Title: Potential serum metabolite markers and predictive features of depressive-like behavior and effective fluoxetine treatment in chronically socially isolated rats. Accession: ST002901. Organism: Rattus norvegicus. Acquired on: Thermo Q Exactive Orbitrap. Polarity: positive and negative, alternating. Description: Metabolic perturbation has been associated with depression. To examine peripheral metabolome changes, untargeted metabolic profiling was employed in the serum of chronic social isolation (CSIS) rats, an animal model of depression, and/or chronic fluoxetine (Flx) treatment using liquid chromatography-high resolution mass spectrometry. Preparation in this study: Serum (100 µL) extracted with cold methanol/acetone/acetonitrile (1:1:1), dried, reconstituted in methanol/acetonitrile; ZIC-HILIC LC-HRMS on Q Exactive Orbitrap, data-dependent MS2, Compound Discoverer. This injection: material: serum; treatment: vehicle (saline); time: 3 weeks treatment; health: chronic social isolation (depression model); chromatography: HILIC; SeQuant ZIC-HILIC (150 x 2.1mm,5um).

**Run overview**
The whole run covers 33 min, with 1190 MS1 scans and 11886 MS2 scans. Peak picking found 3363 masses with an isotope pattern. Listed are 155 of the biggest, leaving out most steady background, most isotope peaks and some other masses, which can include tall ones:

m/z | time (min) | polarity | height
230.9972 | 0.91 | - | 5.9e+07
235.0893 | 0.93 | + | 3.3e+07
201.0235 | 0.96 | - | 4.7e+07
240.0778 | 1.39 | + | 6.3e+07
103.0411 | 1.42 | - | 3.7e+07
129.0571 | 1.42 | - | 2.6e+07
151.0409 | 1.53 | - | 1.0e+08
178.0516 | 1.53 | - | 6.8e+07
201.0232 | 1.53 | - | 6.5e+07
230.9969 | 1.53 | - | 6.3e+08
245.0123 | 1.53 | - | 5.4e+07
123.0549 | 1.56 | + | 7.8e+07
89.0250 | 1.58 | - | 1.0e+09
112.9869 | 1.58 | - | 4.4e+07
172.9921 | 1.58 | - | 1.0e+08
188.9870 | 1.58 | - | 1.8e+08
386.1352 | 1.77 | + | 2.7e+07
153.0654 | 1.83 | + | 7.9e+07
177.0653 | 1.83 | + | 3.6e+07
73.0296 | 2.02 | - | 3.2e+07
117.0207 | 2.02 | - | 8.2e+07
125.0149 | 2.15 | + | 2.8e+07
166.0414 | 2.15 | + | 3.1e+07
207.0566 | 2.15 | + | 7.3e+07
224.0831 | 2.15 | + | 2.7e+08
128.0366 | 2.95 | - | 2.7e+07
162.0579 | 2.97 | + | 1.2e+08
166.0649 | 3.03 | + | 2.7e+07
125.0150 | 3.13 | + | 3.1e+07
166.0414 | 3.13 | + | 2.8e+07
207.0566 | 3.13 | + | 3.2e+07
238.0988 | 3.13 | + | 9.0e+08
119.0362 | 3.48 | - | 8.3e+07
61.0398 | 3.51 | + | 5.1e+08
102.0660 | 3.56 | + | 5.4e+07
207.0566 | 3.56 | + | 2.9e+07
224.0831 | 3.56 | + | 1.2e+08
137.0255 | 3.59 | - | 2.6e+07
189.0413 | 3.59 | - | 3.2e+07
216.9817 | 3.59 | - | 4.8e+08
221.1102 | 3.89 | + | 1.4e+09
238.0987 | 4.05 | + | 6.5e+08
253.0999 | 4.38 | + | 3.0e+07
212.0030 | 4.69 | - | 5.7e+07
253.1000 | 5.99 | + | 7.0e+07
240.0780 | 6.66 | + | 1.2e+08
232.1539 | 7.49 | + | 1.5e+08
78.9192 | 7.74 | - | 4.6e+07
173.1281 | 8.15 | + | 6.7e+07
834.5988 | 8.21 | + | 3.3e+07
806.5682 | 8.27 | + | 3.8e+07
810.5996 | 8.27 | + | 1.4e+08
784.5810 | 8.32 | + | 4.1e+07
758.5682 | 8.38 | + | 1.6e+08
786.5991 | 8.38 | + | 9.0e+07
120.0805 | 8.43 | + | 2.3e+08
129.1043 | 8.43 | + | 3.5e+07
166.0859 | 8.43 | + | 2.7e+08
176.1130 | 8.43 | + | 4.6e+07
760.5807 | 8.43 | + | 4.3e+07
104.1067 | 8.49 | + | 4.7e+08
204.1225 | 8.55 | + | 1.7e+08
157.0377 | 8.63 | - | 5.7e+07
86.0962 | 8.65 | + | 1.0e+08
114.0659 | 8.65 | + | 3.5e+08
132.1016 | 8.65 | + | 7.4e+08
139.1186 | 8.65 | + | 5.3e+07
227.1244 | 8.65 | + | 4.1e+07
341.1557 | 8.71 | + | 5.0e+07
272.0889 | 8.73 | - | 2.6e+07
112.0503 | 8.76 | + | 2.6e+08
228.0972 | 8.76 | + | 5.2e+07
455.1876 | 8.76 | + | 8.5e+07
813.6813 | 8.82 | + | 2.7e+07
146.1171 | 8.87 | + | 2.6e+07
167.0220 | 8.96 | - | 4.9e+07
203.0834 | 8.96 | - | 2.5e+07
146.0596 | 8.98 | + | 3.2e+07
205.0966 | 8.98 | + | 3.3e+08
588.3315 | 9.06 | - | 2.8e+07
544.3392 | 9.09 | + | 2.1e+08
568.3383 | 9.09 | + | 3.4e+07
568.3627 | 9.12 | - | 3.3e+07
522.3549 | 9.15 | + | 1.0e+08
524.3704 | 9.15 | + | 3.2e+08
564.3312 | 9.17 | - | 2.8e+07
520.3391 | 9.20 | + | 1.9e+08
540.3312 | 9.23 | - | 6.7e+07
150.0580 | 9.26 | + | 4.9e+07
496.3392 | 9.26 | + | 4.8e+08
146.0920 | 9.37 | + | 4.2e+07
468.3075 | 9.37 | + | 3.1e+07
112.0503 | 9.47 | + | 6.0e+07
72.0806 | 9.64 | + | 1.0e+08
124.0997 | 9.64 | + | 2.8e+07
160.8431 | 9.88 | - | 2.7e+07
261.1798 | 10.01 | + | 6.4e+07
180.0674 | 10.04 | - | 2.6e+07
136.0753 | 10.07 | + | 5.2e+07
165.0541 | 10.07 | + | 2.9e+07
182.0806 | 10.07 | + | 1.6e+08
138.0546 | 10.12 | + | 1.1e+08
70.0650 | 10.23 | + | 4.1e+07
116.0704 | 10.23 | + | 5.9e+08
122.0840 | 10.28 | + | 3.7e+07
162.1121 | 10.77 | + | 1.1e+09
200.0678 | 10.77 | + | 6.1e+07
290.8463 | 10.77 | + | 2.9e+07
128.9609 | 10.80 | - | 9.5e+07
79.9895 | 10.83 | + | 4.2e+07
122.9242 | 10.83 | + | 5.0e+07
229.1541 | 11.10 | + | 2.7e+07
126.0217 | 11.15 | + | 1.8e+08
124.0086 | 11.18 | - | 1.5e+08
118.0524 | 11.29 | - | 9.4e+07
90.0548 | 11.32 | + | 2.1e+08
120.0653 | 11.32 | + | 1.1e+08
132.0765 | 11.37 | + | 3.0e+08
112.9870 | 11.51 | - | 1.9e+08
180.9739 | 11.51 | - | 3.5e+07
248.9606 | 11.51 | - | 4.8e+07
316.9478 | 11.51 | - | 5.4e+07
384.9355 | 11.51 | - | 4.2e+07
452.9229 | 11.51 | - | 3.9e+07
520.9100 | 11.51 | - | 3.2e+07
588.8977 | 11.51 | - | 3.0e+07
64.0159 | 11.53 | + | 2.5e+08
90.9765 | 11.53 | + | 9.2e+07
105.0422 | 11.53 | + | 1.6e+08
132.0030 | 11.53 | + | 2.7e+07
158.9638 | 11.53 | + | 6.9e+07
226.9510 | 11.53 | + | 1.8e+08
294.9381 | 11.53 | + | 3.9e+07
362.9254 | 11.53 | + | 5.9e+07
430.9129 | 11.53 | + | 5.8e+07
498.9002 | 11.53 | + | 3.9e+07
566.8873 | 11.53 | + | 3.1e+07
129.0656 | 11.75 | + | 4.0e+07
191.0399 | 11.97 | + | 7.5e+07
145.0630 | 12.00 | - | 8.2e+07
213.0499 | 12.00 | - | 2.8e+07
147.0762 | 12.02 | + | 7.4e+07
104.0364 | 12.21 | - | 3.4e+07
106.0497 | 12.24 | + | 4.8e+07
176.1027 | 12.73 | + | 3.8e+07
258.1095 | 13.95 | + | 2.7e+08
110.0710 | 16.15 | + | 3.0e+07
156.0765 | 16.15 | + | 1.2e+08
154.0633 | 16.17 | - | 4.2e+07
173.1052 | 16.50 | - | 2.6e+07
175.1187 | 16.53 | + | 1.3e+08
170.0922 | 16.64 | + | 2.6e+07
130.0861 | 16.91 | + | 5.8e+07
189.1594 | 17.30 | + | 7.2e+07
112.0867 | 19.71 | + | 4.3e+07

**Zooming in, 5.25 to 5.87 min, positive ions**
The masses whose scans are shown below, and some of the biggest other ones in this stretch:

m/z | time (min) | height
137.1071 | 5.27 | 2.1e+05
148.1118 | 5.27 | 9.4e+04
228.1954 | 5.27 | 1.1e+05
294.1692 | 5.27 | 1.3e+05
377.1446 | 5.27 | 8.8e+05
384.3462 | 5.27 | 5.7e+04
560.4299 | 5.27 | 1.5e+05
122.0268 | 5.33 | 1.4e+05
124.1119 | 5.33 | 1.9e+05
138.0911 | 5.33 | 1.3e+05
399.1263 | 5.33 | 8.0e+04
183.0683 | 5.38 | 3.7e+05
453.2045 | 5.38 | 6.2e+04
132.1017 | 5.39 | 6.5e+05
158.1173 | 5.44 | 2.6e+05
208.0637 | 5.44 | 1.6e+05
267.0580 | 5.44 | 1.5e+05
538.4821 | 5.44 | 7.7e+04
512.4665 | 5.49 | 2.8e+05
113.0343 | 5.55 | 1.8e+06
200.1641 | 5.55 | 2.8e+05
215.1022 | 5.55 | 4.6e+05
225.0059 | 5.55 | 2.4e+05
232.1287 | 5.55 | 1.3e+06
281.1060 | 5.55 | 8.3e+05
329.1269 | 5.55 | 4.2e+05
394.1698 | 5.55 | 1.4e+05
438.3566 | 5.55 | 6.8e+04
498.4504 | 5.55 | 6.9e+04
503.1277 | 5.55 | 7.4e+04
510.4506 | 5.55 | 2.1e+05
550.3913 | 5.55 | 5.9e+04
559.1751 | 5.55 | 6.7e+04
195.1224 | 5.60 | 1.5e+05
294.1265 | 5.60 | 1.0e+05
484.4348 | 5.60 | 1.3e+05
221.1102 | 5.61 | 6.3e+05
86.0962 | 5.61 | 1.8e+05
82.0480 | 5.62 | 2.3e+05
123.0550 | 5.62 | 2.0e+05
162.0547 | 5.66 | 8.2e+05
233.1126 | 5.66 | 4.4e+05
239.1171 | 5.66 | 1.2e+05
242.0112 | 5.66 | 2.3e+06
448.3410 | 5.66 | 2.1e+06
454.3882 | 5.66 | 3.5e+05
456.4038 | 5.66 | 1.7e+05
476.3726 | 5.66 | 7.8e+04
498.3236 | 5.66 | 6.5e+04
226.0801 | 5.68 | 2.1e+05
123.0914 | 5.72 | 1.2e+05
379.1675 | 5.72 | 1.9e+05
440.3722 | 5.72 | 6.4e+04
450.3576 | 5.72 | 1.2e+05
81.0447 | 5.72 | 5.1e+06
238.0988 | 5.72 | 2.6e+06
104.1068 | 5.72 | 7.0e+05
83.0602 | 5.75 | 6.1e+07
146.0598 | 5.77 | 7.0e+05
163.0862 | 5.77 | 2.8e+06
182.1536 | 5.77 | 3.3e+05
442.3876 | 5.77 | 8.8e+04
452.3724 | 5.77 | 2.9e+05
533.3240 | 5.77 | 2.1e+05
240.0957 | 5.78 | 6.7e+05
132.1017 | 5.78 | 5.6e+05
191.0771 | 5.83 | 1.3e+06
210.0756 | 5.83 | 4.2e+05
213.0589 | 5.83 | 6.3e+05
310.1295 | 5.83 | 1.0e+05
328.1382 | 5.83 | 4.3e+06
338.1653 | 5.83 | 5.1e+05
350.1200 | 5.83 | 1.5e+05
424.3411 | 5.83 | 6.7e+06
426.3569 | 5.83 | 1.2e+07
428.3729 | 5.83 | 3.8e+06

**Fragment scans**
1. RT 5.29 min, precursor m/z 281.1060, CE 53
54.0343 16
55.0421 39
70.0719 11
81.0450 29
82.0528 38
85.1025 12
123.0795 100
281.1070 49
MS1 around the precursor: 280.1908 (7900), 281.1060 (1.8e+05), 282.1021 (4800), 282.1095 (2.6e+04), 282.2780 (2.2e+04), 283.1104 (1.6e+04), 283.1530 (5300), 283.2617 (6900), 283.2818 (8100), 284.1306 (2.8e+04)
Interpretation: Ion C12H17N4O2S+, likely [M+H]+ of C12H16N4O2S; structure open.
Annotated peaks: m/z 54.0343 C3H4N+ | m/z 81.0450 C4H5N2+ | m/z 123.0795 C6H9N3+• | m/z 281.1070 C12H17N4O2S+ (precursor)
Structure candidates for C12H16N4O2S [M+H]+, most likely first: Cc1ncc(Cn2c(C)c(CCO)sc2=O)c(N)n1 50% | other 50%

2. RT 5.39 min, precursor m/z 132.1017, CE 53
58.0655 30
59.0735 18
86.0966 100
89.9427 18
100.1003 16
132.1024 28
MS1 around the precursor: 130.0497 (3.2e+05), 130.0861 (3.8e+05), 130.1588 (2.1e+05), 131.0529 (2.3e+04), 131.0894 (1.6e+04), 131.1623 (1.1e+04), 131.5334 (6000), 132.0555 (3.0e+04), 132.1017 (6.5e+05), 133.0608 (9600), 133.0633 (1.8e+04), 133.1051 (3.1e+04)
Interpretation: Ion formula C6H14NO2+; adduct and structure open. Class: Carboxylic acids and derivatives.
Annotated peaks: m/z 58.0655 C3H8N+ (C3H6O2 lost) | m/z 86.0966 C5H12N+ (CH2O2 lost) | m/z 132.1024 C6H14NO2+ (precursor)
Structure candidates for C6H13NO2 [M+H]+, most likely first: tert-leucine, CC(C)(C)C(N)C(=O)O 7% | 2-[ethyl(methyl)amino]propanoic acid, CCN(C)C(C)C(=O)O 4% | other 89%

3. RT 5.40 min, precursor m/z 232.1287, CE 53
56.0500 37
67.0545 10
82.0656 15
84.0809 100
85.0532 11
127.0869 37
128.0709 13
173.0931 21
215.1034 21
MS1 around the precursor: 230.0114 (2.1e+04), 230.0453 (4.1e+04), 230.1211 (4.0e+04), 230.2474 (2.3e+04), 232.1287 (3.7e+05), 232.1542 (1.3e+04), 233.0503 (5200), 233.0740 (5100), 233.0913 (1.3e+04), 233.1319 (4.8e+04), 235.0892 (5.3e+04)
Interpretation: Ion C9H18N3O4+, likely [M+H]+ of C9H17N3O4; structure open. Class: Carboxylic acids and derivatives.
Annotated peaks: m/z 56.0500 C3H6N+ (C6H12N2O4 lost) | m/z 67.0545 C5H7+ (C4H11N3O4 lost) | m/z 82.0656 C5H8N+ (C4H10N2O4 lost) | m/z 84.0809 C5H10N+ (C4H8N2O4 lost) | m/z 127.0869 C6H11N2O+ (C3H7NO3 lost) | m/z 128.0709 C6H10NO2+ (C3H8N2O2 lost) | m/z 173.0931 C7H13N2O3+ (C2H5NO lost) | m/z 215.1034 C9H15N2O4+ (NH3 lost)
Structure candidates for C9H17N3O4 [M+H]+, most likely first: N-acetylhomocitrulline, CC(=O)NC(CCCCNC(N)=O)C(=O)O 48% | other 52%

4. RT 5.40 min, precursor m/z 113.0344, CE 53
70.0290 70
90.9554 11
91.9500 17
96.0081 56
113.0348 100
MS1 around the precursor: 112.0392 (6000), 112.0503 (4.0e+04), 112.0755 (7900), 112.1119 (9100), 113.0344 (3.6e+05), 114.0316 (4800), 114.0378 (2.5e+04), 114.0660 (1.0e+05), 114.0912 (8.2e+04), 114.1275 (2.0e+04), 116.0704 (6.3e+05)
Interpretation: Ion C4H5N2O2+, likely [M+H]+ of C4H4N2O2; structure open.
Annotated peaks: m/z 70.0290 C3H4NO+ (HNCO lost) | m/z 96.0081 C4H2NO2+ (NH3 lost) | m/z 113.0348 C4H5N2O2+ (precursor)
Structure candidates for C4H4N2O2 [M+H]+, most likely first: Uracil, O=c1cc[nH]c(=O)[nH]1 25% | 4-iminooxazin-3-one, N=c1cco[nH]c1=O 9% | other 66%

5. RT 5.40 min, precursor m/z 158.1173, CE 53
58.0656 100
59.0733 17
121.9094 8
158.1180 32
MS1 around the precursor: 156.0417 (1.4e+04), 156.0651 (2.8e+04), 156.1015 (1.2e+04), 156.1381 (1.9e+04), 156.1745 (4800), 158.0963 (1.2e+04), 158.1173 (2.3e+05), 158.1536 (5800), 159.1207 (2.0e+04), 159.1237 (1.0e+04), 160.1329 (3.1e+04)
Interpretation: Ion formula C8H16NO2+; adduct and structure open.
Annotated peaks: m/z 58.0656 C3H8N+ (C5H8O2 lost) | m/z 158.1180 C8H16NO2+ (precursor)

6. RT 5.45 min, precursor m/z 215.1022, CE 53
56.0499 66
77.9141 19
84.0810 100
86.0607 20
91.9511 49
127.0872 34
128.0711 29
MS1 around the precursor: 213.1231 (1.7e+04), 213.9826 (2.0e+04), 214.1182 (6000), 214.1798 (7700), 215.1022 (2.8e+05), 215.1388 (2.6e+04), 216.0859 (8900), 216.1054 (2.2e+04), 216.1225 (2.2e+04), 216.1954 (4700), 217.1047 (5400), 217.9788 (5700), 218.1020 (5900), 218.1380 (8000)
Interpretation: Appears at about the same time as scan 3, and the two masses fit one molecule, C9H17N3O4, as [M+H]+ there and [M+H-NH3]+ here. The ion is then C9H15N2O4+.
Annotated peaks: m/z 56.0499 C3H6N+ (C6H9NO4 lost) | m/z 84.0810 C5H10N+ (C4H5NO4 lost) | m/z 86.0607 C4H8NO+ (C5H7NO3 lost) | m/z 127.0872 C6H11N2O+ (C3H4O3 lost) | m/z 128.0711 C6H10NO2+ (C3H5NO2 lost)

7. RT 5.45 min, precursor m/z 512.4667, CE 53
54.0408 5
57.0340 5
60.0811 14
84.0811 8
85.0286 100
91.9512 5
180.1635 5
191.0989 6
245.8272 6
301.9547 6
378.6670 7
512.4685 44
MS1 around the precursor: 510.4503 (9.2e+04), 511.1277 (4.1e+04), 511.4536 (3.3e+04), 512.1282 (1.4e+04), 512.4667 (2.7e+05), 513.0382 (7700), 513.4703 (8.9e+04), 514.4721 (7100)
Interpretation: Ion formula C31H62NO4+; adduct and structure open. Class: Fatty Acyls.
Annotated peaks: m/z 57.0340 C3H5O+ | m/z 60.0811 C3H10N+ | m/z 84.0811 C5H10N+ | m/z 85.0286 C4H5O2+ | m/z 512.4685 C31H62NO4+ (precursor)

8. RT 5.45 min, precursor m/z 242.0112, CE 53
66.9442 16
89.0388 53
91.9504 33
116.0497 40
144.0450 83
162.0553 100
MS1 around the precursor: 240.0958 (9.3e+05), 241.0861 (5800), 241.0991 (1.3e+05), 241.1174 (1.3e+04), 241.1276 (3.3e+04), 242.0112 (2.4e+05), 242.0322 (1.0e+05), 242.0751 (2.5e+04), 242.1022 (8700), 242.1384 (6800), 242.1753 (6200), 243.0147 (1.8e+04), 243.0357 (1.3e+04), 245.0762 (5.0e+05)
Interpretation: Ion C9H8NO5S+, likely [M+H]+ of C9H7NO5S; structure open.
Annotated peaks: m/z 89.0388 C7H5+ (C2H3NO5S lost) | m/z 116.0497 C8H6N+ (CH2O5S lost) | m/z 144.0450 C9H6NO+ (H2O4S lost) | m/z 162.0553 C9H8NO2+ (SO3 lost)
Structure candidates for C9H7NO5S [M+H]+, most likely first: 2,8-Quinolinediol 2-sulfate, O=S(=O)(O)Oc1ccc2cccc(O)c2n1 7% | O=S(=O)(O)Oc1cc(O)c2ccccc2n1 (in silico) 4% | other 89%

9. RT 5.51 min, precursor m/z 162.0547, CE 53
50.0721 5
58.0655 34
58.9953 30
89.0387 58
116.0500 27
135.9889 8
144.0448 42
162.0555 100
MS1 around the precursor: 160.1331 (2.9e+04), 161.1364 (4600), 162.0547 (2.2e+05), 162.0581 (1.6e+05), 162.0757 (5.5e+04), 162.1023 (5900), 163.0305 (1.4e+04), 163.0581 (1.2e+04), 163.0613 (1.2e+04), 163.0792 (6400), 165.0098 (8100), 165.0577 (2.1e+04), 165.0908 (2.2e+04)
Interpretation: Ion C9H8NO2+, likely [M+H]+ of C9H7NO2; structure open.
Annotated peaks: m/z 89.0387 C7H5+ (C2H3NO2 lost) | m/z 116.0500 C8H6N+ (CH2O2 lost) | m/z 144.0448 C9H6NO+ (H2O lost) | m/z 162.0555 C9H8NO2+ (precursor)
Structure candidates for C9H7NO2 [M+H]+, most likely first: quinoline-2,6-diol, Oc1ccc2nc(O)ccc2c1 17% | 2,8-Quinolinediol, O=c1ccc2cccc(O)c2[nH]1 13% | 2,4-Quinolinediol, Oc1cc(O)c2ccccc2n1 7% | 7-hydroxy-1H-quinolin-2-one, O=c1ccc2ccc(O)cc2[nH]1 4% | 5-hydroxy-1H-quinolin-2-one, O=c1ccc2c(O)cccc2[nH]1 4% | other 55%

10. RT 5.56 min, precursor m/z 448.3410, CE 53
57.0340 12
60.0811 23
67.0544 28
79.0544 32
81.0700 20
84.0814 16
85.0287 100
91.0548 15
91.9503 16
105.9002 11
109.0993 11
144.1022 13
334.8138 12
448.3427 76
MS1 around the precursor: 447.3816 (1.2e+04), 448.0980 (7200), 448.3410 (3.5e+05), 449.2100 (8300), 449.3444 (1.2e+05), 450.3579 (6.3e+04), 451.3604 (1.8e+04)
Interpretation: Level 3: C27H45NO4 | [M+H]+ | CAR 20:4 or isomer. (acylcarnitine).
Annotated peaks: m/z 57.0340 C3H5O+ | m/z 60.0811 C3H10N+ | m/z 67.0544 C5H7+ | m/z 79.0544 C6H7+ | m/z 81.0700 C6H9+ | m/z 84.0814 C5H10N+ | m/z 85.0287 C4H5O2+ | m/z 91.0548 C7H7+ | m/z 144.1022 C7H14NO2+ | m/z 448.3427 C27H46NO4+ (precursor)

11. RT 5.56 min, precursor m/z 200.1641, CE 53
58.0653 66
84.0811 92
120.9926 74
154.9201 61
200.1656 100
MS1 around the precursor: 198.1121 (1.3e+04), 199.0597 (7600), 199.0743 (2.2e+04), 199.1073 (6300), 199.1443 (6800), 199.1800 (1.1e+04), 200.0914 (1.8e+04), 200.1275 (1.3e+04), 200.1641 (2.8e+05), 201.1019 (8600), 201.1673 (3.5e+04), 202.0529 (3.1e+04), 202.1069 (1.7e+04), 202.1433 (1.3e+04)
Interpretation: Ion formula C11H22NO2+; adduct and structure open.
Annotated peaks: m/z 58.0653 C3H8N+ (C8H14O2 lost) | m/z 84.0811 C5H10N+ (C6H12O2 lost) | m/z 200.1656 C11H22NO2+ (precursor)

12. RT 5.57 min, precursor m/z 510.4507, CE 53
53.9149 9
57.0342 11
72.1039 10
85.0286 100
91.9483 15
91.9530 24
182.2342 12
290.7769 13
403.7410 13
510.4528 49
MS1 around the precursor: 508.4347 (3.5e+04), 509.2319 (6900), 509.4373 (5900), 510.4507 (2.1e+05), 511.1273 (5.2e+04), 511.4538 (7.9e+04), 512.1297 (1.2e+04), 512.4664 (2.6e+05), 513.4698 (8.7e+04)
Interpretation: A weak lead: CAR 24:1, C31H60NO4, [M]+.
Annotated peaks: m/z 57.0342 C3H5O+ | m/z 85.0286 C4H5O2+ | m/z 510.4528 C31H60NO4+ (precursor)

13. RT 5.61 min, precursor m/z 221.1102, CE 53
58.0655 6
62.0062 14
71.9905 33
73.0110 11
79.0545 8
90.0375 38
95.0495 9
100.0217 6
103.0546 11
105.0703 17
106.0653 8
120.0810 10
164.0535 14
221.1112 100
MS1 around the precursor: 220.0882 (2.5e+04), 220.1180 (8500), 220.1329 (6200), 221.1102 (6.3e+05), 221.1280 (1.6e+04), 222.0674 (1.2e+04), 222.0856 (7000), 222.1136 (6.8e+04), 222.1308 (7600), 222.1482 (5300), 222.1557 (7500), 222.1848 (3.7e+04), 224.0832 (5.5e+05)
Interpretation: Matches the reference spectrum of Xylazine. Formula C12H16N2S, ion [M+H]+, structure c1(C)cccc(C)c1NC1=NCCCS1. Compound class: Benzenoids / Benzene and substituted derivatives.
Annotated peaks: m/z 58.0655 C3H8N+ (C9H9NS lost) | m/z 62.0062 CH4NS+ (C11H13N lost) | m/z 71.9905 C2H2NS+ (C10H15N lost) | m/z 73.0110 C3H5S+ (C9H12N2 lost) | m/z 90.0375 C3H8NS+ (C9H9N lost) | m/z 100.0217 C4H6NS+ (*C1=NCCCS1) | m/z 103.0546 C8H7+ (C4H10N2S lost) | m/z 105.0703 C8H9+ (*c1c(C)cccc1C) | m/z 106.0653 C7H8N+ (C5H9NS lost) | m/z 120.0810 C8H10N+ (*Nc1c(C)cccc1C) | m/z 164.0535 C9H10NS+ (C3H7N lost) | m/z 221.1112 C12H17N2S+ (precursor)

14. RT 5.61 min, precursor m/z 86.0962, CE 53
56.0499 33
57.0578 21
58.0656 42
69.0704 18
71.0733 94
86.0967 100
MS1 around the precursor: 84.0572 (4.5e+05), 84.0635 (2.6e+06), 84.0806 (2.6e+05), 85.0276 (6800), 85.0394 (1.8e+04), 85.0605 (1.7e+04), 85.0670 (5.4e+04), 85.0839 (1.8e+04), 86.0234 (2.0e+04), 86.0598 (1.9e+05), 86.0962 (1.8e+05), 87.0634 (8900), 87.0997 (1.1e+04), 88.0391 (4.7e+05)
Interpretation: Ion formula C5H12N+; adduct and structure open. Class: Organonitrogen compounds.
Annotated peaks: m/z 56.0499 C3H6N+ (C2H6 lost) | m/z 58.0656 C3H8N+ (C2H4 lost) | m/z 69.0704 C5H9+ (NH3 lost) | m/z 86.0967 C5H12N+ (precursor)

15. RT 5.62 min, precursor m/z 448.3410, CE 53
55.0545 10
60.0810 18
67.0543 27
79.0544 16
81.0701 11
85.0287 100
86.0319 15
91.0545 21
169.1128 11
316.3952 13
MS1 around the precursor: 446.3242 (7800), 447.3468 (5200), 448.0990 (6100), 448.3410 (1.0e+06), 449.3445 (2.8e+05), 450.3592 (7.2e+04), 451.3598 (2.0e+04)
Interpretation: [M+H]+ of C27H45NO4. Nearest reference: CAR 20:4; the fit is partial. The chain is known only by its carbons and double bonds. Compound class: acylcarnitine.
Annotated peaks: m/z 55.0545 C4H7+ | m/z 60.0810 C3H10N+ | m/z 67.0543 C5H7+ | m/z 79.0544 C6H7+ | m/z 81.0701 C6H9+ | m/z 85.0287 C4H5O2+ | m/z 91.0545 C7H7+

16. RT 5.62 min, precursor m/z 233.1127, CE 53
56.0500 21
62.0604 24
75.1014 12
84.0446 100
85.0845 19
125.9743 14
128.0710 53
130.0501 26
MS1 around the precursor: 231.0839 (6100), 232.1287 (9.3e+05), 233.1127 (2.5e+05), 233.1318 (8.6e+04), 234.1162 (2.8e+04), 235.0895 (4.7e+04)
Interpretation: Ion C9H17N2O5+, likely [M+H]+ of C9H16N2O5; structure open. Class: Carboxylic acids and derivatives.
Annotated peaks: m/z 56.0500 C3H6N+ (C6H11NO5 lost) | m/z 62.0604 C2H8NO+ (C7H9NO4 lost) | m/z 84.0446 C4H6NO+ (C5H11NO4 lost) | m/z 128.0710 C6H10NO2+ (C3H7NO3 lost) | m/z 130.0501 C5H8NO3+ (C4H9NO2 lost)
Structure candidates for C9H16N2O5 [M+H]+, most likely first: 2-acetamido-5-(2-hydroxyethylamino)-5-oxopentanoic acid, CC(=O)NC(CCC(=O)NCCO)C(=O)O (in silico) 16% | other 84%

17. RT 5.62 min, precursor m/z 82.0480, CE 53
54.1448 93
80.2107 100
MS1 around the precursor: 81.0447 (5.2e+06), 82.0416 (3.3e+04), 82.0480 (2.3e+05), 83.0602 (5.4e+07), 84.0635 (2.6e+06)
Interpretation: Tentative composition C4H5N2+. What was isolated is the M+1 isotope of that ion.

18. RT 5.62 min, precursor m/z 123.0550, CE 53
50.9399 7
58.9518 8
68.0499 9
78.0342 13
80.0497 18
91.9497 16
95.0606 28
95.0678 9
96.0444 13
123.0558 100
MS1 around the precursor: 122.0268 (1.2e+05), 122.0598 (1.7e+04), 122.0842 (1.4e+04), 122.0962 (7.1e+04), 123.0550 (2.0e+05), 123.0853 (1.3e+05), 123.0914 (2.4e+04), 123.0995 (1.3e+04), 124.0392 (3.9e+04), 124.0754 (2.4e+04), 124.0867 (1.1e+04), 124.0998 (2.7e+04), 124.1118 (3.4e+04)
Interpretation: Ion C6H7N2O+, likely [M+H]+ of C6H6N2O; structure open.
Annotated peaks: m/z 68.0499 C4H6N+ (C2HNO lost) | m/z 78.0342 C5H4N+ (CH3NO lost) | m/z 80.0497 C5H6N+ (HNCO lost) | m/z 95.0606 C5H7N2+ (CO lost) | m/z 96.0444 C5H6NO+ (HCN lost) | m/z 123.0558 C6H7N2O+ (precursor)
Structure candidates for C6H6N2O [M+H]+, most likely first: Nicotinamide, NC(=O)c1cccnc1 5% | 2-amino-4-iminocyclohexa-2,5-dien-1-one, N=C1C=CC(=O)C(N)=C1 5% | Isonicotinamide, NC(=O)c1ccncc1 5% | 4,5-dihydro-1H-pyrrolo[3,4-b]pyrrol-6-one, O=C1NCc2cc[nH]c21 3% | other 82%

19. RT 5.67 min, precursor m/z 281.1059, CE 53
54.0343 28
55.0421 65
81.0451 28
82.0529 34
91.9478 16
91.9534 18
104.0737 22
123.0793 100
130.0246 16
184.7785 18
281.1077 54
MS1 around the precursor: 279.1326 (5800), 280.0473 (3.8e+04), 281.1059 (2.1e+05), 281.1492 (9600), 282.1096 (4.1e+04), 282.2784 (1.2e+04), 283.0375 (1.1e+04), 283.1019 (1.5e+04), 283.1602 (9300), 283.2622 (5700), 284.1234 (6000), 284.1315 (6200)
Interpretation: Ion C12H17N4O2S+, likely [M+H]+ of C12H16N4O2S; structure open.
Annotated peaks: m/z 54.0343 C3H4N+ | m/z 81.0451 C4H5N2+ | m/z 123.0793 C6H9N3+• | m/z 281.1077 C12H17N4O2S+ (precursor)
Structure candidates for C12H16N4O2S [M+H]+, most likely first: Cc1ncc(Cn2c(C)c(CCO)sc2=O)c(N)n1 50% | other 50%

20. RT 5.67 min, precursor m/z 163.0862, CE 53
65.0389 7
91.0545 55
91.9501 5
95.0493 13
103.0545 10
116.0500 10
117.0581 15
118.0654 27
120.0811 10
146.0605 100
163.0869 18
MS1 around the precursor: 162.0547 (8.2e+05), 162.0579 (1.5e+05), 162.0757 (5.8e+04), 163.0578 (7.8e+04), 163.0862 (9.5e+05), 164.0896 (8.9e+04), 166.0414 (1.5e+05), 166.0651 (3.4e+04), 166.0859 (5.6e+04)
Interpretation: Ion formula C9H11N2O+; adduct and structure open.
Annotated peaks: m/z 65.0389 C5H5+ (C4H6N2O lost) | m/z 91.0545 C7H7+ (C2H4N2O lost) | m/z 95.0493 C6H7O+ (C3H4N2 lost) | m/z 103.0545 C8H7+ (CH4N2O lost) | m/z 116.0500 C8H6N+ (CH5NO lost) | m/z 117.0581 C8H7N+• | m/z 118.0654 C8H8N+ (CH3NO lost) | m/z 120.0811 C8H10N+ (HNCO lost) | m/z 146.0605 C9H8NO+ (NH3 lost) | m/z 163.0869 C9H11N2O+ (precursor)

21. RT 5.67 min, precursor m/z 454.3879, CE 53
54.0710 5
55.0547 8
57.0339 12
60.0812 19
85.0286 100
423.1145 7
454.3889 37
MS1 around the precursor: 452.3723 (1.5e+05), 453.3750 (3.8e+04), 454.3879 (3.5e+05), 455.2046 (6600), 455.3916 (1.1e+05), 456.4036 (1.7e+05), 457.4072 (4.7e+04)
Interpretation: Ion formula C27H52NO4+; adduct and structure open. Class: Fatty Acyls.
Annotated peaks: m/z 55.0547 C4H7+ | m/z 57.0339 C3H5O+ | m/z 60.0812 C3H10N+ | m/z 85.0286 C4H5O2+ | m/z 454.3889 C27H52NO4+ (precursor)

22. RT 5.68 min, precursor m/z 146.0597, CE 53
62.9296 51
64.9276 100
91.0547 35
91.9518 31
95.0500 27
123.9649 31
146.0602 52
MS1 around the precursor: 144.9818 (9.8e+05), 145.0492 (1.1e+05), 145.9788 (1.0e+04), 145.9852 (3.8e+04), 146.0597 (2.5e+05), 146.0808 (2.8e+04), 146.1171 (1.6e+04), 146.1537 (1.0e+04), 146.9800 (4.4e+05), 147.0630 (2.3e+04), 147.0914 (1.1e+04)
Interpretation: Elutes with scan 20, whose fragments include this mass, so it may be a piece formed before the scan. From this scan alone: Ion formula C9H8NO+; adduct and structure open. A better scan would help confirm this. Much of the strong signal is not assigned to this ion.

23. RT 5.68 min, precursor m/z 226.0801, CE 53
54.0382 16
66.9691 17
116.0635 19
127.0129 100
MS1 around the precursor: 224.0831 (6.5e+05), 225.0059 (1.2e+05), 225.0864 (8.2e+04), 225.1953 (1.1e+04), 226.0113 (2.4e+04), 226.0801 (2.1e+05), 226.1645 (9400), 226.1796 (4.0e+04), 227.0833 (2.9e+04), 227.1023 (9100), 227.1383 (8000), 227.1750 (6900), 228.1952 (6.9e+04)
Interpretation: Ion formula C12H15ClNO+; adduct and structure open. What was isolated is the M+2 isotope of that ion.

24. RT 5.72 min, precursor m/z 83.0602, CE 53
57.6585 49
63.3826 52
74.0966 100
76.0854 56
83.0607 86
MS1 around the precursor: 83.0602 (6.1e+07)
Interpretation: Ion formula C4H7N2+; adduct and structure open. A better scan would help confirm this. Much of the strong signal is not assigned to this ion.

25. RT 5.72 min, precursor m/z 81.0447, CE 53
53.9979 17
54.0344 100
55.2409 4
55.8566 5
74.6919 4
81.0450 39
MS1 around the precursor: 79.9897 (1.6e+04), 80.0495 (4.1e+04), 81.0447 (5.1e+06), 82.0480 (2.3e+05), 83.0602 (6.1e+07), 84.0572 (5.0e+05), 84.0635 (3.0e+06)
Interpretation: Ion C4H5N2+, likely [M+H]+ of C4H4N2; structure open.
Annotated peaks: m/z 54.0344 C3H4N+ (HCN lost) | m/z 81.0450 C4H5N2+ (precursor)
Structure candidates for C4H4N2 [M+H]+, most likely first: Pyrimidine, c1cncnc1 29% | Pyridazine, c1ccnnc1 7% | Pyrazine, c1cnccn1 7% | other 57%

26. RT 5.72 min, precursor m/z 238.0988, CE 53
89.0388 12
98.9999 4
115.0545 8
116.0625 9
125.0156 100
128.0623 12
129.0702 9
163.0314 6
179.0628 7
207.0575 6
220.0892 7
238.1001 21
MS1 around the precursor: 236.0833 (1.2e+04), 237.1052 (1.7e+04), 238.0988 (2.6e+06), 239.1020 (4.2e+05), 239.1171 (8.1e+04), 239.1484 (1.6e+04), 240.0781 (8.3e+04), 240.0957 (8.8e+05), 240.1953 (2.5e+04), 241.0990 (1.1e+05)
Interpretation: Ketamine, C13H16ClNO, [M+H]+, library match (level 2). SMILES CNC1(c2ccccc2Cl)CCCCC1=O. Class: Benzenoids / Benzene and substituted derivatives.
Annotated peaks: m/z 89.0388 C7H5+ (C6H12ClNO lost) | m/z 98.9999 C5H4Cl+ (C8H13NO lost) | m/z 115.0545 C9H7+ (C4H10ClNO lost) | m/z 125.0156 C7H6Cl+ chlorobenzyl | m/z 128.0623 C10H8+• | m/z 129.0702 C10H9+ (C3H8ClNO lost) | m/z 163.0314 C10H8Cl+ (C3H9NO lost) | m/z 238.1001 C13H17ClNO+ (precursor)

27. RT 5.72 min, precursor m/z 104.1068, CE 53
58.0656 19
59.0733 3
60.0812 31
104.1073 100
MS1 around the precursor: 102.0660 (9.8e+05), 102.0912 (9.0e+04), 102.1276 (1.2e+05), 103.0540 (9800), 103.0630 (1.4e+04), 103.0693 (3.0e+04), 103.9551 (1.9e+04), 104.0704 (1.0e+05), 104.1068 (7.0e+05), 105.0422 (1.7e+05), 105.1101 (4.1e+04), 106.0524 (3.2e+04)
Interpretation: Tentatively Choline, C[N+](C)(C)CCO or a related isomer (C5H14NO, [M]+). Class: Organonitrogen compounds.
Annotated peaks: m/z 58.0656 C3H8N+ (C2H6O lost) | m/z 60.0812 C3H10N+ (C2H4O lost) | m/z 104.1073 C5H14NO+ (precursor)
Structure candidates for C5H14NO [M]+, most likely first: Choline, C[N+](C)(C)CCO 23% | other 77%

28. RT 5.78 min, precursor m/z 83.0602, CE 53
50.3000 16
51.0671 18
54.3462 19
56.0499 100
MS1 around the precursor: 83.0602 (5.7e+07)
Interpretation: Ion formula C4H7N2+; adduct and structure open.
Annotated peaks: m/z 56.0499 C3H6N+ (HCN lost)
Structure candidates for C4H6N2 [M+H]+, most likely first: Fomepizole, Cc1cn[nH]c1 7% | 1-Methylimidazole, Cn1ccnc1 4% | other 89%

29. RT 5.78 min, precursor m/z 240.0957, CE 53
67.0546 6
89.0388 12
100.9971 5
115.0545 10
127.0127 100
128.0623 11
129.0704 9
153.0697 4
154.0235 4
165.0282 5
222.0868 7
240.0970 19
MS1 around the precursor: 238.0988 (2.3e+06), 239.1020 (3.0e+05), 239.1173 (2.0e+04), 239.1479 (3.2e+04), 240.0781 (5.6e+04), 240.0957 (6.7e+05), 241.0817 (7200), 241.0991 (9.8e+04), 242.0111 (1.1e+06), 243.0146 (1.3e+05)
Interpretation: Ion formula C13H17ClNO+; adduct and structure open. What was isolated is the M+2 isotope of that ion.

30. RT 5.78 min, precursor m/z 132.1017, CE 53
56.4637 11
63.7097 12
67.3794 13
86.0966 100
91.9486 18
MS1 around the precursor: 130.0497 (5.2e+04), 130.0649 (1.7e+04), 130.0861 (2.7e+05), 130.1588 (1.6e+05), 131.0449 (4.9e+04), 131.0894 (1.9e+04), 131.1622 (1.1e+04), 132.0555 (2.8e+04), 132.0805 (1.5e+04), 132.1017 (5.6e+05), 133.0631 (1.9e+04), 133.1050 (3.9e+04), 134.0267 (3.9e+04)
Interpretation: Ion C6H14NO2+, likely [M+H]+ of C6H13NO2; structure open. Class: Carboxylic acids and derivatives. A better scan would help confirm this.
Annotated peaks: m/z 86.0966 C5H12N+ (CH2O2 lost)

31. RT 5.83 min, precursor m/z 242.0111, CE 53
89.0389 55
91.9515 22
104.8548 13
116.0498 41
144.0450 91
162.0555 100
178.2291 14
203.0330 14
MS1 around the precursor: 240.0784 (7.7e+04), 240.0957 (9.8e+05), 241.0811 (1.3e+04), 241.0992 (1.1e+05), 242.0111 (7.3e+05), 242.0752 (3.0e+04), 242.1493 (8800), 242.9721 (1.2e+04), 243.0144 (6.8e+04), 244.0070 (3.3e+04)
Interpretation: Ion C9H8NO5S+, likely [M+H]+ of C9H7NO5S; structure open.
Annotated peaks: m/z 89.0389 C7H5+ (C2H3NO5S lost) | m/z 116.0498 C8H6N+ (CH2O5S lost) | m/z 144.0450 C9H6NO+ (H2O4S lost) | m/z 162.0555 C9H8NO2+ (SO3 lost)
Structure candidates for C9H7NO5S [M+H]+, most likely first: 2,8-Quinolinediol 2-sulfate, O=S(=O)(O)Oc1ccc2cccc(O)c2n1 7% | O=S(=O)(O)Oc1cc(O)c2ccccc2n1 (in silico) 4% | other 89%

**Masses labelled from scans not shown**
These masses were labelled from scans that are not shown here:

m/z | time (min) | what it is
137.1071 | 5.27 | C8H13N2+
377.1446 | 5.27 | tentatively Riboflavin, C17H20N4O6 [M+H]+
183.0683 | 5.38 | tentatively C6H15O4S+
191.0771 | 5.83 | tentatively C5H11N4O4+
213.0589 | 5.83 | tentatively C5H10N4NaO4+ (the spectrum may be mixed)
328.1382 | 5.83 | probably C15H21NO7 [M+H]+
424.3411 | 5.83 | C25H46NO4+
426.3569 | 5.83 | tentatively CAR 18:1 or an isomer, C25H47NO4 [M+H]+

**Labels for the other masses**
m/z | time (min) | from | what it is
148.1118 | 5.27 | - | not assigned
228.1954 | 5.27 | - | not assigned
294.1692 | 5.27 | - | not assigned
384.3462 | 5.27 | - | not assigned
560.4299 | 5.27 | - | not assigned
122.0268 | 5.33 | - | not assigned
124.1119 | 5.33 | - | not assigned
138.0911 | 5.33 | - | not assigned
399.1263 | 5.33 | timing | probably [M+Na]+ of the molecule that gives 377.1446 (tentatively Riboflavin)
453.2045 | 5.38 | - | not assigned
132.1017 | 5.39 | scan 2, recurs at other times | C6H14NO2+ (perhaps background, or a peak's tail)
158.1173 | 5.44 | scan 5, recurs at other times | C8H16NO2+ (perhaps background, or a peak's tail)
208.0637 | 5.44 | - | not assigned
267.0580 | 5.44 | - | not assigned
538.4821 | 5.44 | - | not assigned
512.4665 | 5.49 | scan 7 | C31H62NO4+
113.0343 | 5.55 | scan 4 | probably C4H4N2O2 [M+H]+
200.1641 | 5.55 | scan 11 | C11H22NO2+
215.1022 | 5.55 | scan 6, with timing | probably [M+H-NH3]+ of the molecule that gives 232.1287 (C9H17N3O4)
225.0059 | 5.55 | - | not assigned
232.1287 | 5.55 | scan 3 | probably C9H17N3O4 [M+H]+
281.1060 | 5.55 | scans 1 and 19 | probably C12H16N4O2S [M+H]+
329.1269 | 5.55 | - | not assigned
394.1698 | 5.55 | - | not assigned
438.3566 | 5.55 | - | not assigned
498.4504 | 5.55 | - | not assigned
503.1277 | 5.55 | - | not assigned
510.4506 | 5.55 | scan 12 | tentatively CAR 24:1, C31H60NO4 [M]+
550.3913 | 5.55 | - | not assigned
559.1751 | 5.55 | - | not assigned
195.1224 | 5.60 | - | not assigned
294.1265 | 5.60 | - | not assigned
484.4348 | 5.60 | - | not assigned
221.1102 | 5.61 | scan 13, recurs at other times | putatively Xylazine, C12H16N2S [M+H]+ (perhaps background, or a peak's tail)
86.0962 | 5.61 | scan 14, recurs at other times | C5H12N+ (perhaps background, or a peak's tail)
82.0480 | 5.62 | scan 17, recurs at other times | perhaps an isotope peak of C4H5N2+ (perhaps background, or a peak's tail)
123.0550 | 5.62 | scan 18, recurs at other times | probably C6H6N2O [M+H]+ (perhaps background, or a peak's tail)
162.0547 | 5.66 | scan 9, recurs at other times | probably C9H7NO2 [M+H]+ (perhaps background, or a peak's tail)
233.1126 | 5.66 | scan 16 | probably C9H16N2O5 [M+H]+
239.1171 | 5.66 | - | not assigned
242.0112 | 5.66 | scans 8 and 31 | probably C9H7NO5S [M+H]+
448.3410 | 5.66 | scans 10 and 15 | tentatively CAR 20:4 or an isomer, C27H45NO4 [M+H]+
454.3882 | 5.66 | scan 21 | C27H52NO4+
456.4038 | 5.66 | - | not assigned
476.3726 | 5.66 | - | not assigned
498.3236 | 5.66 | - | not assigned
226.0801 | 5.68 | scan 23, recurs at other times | perhaps an isotope peak of C12H15ClNO+ (perhaps background, or a peak's tail)
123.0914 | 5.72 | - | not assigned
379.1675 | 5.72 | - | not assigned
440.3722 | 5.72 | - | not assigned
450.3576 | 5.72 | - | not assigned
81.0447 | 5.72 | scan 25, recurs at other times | probably C4H4N2 [M+H]+ (perhaps background, or a peak's tail)
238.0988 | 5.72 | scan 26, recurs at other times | putatively Ketamine, C13H16ClNO [M+H]+ (perhaps background, or a peak's tail)
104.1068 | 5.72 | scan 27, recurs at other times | tentatively Choline or an isomer, C5H14NO [M]+ (perhaps background, or a peak's tail)
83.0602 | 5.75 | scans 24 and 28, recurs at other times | probably C4H7N2+ (the spectrum may be mixed) (perhaps background, or a peak's tail)
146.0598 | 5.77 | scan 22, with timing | C9H8NO+, probably an in-source fragment of the molecule that gives 163.0862 (C9H11N2O+)
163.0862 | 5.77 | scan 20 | C9H11N2O+
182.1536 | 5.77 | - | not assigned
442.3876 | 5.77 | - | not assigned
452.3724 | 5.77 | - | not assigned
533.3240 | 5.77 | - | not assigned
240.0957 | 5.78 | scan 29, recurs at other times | perhaps an isotope peak of C13H17ClNO+ (perhaps background, or a peak's tail)
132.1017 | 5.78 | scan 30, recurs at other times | probably C6H13NO2 [M+H]+ (perhaps background, or a peak's tail)
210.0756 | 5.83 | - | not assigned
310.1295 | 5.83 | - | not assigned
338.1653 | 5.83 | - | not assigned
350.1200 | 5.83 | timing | probably [M+Na]+ of the molecule that gives 328.1382 (C15H21NO7)
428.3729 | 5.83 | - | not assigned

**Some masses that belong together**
- At 5.27 min, 2 masses probably come from one molecule, tentatively Riboflavin (C17H20N4O6): 377.1446 [M+H]+ and 399.1263 [M+Na]+.
- At 5.55 min, 2 masses probably come from one molecule, C9H17N3O4: 232.1287 [M+H]+ and 215.1022 [M+H-NH3]+.
- At 5.83 min, 2 masses probably come from one molecule, C15H21NO7: 328.1382 [M+H]+ and 350.1200 [M+Na]+.